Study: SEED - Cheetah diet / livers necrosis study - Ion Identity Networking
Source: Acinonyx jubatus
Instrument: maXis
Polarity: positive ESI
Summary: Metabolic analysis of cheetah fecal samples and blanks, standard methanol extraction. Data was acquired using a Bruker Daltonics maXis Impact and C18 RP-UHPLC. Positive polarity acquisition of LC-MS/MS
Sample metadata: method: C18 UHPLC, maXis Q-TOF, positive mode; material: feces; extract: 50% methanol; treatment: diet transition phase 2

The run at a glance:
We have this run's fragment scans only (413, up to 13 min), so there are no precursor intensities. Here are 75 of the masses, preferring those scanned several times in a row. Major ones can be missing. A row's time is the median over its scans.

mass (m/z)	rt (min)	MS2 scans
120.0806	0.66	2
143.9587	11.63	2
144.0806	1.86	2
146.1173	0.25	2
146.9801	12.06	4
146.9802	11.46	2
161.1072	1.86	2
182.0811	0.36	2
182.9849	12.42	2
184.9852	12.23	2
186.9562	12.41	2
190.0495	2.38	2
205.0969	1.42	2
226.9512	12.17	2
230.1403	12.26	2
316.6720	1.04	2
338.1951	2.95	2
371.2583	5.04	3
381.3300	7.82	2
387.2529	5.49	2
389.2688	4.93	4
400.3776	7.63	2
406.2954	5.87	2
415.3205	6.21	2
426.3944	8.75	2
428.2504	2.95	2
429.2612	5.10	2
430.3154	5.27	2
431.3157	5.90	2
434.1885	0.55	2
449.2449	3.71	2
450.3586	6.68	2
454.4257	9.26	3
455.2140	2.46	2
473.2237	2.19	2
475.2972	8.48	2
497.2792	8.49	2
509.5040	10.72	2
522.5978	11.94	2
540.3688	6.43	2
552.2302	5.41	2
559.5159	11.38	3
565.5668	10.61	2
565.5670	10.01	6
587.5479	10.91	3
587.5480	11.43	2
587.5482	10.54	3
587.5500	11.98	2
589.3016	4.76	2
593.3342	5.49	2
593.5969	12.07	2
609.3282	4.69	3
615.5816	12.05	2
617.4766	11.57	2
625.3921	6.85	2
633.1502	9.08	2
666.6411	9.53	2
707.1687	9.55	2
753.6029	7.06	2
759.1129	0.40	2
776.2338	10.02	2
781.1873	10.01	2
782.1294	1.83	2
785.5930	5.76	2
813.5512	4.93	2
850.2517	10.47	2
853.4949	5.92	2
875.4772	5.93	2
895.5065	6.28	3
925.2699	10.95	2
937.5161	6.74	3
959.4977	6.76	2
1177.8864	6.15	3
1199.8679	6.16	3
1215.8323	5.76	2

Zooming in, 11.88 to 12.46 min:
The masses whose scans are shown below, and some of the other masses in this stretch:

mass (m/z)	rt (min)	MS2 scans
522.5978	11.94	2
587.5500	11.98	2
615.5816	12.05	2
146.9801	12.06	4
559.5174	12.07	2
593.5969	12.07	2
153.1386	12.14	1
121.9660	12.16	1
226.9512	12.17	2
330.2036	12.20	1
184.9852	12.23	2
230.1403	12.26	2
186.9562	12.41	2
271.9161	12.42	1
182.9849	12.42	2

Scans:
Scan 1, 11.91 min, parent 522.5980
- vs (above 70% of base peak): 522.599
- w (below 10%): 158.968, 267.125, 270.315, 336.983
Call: Best ion formula, uncertain: C36H76N+.

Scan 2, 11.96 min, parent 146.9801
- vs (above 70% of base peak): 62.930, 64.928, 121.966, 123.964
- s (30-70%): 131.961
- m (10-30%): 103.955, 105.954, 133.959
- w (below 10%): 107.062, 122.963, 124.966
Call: Reads as inorganic or metal-containing ion. Confidence 0.80.

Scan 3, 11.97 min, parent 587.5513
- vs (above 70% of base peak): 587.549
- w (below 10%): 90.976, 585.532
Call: Reads as inorganic or metal-containing ion. This scan alone may not settle the call. Confidence 0.75.

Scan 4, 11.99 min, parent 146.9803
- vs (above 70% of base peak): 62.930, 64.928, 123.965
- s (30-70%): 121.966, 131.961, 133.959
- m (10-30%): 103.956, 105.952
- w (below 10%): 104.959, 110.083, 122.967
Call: Reads as inorganic or metal-containing ion. Confidence 0.80.

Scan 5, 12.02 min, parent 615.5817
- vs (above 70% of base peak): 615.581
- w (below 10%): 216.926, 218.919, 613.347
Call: Composition C38H76N2NaO2+; not identified further. This ion alone may not settle the call.

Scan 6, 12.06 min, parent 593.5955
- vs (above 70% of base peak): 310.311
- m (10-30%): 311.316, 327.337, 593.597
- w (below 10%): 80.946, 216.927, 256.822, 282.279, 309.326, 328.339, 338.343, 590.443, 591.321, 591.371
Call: Likely CCCCCCCCCCCCCCCCCC(=O)NCCNC(=O)CCCCCCCCCCCCCCCCC or a close isomer (C38H76N2O2, [M+H]+). Confidence 0.74. Likely class: Fatty Acyls.
Peak assignments:
- 593.597: C38H77N2O2+ (precursor)
- 327.337: C20H43N2O+
- 310.311: C20H40NO+
- 309.326: C20H41N2+
- 282.279: C18H36NO+

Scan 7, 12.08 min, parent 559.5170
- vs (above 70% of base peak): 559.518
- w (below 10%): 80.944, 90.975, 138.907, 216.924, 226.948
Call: Reads as inorganic or metal-containing ion. Confidence 0.65.

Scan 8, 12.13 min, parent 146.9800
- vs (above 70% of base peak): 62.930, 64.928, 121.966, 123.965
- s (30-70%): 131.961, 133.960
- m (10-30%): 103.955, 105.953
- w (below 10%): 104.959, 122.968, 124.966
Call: Reads as inorganic or metal-containing ion. Confidence 0.80.

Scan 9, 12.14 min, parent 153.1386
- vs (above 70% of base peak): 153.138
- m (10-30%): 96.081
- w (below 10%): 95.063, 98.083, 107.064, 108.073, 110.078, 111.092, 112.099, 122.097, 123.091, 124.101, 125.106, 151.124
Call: Composition C9H17N2+; not identified further. Confidence 0.98. Likely class: Azepanes. This scan alone may not settle the call.
Peak assignments:
- 153.138: C9H17N2+ (precursor)
- 123.091: C7H11N2+
- 122.097: C8H12N+
- 111.092: C6H11N2+
- 96.081: C6H10N+

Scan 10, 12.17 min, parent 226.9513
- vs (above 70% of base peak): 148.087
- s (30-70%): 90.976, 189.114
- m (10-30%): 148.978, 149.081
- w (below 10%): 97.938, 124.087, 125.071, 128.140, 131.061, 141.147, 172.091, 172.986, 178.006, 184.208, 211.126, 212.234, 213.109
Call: Reads as salt cluster ion. This scan alone may not settle the call. Confidence 0.78.

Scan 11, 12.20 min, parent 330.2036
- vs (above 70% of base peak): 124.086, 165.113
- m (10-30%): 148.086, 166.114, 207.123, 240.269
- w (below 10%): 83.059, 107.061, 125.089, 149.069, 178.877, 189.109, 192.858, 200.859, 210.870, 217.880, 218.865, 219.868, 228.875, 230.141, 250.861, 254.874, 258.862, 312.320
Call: By mass alone: 165.113 C8H13N4+, 107.061 C6H7N2+.

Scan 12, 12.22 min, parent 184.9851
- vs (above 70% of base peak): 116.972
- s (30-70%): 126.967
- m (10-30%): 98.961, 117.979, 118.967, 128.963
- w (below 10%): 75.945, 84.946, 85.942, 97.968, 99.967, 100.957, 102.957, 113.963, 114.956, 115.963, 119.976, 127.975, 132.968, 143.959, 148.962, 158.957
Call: Reads as inorganic or metal-containing ion. Confidence 0.80.

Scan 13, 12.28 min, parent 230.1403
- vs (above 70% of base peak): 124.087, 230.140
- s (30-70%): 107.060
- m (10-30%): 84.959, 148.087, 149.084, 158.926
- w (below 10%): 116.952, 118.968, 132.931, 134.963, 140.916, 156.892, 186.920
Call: Best ion formula, uncertain: C12H16N5+. This scan alone may not settle the call. Confidence 0.88.
Peak assignments:
- 230.140: C12H16N5+ (precursor)
- 148.087: C8H10N3+
- 124.087: C6H10N3+
- 107.060: C6H7N2+

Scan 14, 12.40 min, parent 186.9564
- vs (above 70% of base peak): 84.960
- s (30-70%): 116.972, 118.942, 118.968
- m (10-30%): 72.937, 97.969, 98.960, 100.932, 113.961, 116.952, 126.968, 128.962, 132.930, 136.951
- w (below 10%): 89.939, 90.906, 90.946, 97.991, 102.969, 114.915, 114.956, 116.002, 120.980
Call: Reads as inorganic or metal-containing ion. Confidence 0.80.

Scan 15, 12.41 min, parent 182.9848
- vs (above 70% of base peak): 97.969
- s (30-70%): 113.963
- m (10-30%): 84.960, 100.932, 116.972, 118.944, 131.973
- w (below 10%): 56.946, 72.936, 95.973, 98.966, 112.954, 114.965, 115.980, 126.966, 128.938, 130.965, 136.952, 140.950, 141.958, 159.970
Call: Reads as inorganic or metal-containing ion. Confidence 0.80.

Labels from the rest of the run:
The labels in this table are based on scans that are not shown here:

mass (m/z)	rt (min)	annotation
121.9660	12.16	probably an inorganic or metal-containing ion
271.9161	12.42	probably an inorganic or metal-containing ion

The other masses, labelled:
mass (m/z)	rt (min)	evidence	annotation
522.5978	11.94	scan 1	tentatively C36H76N+
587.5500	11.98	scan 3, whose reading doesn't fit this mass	unknown
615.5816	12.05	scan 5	probably C38H76N2NaO2+
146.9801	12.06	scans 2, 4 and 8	probably an inorganic or metal-containing ion
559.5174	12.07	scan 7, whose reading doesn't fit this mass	unknown
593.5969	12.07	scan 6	likely CCCCCCCCCCCCCCCCCC(=O)NCCNC(=O)CCCCCCCCCCCCCCCCC or an isomer, C38H76N2O2 [M+H]+, usually a lab contaminant
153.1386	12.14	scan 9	probably C9H17N2+
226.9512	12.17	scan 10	probably a salt cluster ion
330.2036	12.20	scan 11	unknown
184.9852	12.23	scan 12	probably an inorganic or metal-containing ion
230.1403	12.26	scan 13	tentatively C12H16N5+
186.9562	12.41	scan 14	probably an inorganic or metal-containing ion
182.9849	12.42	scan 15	probably an inorganic or metal-containing ion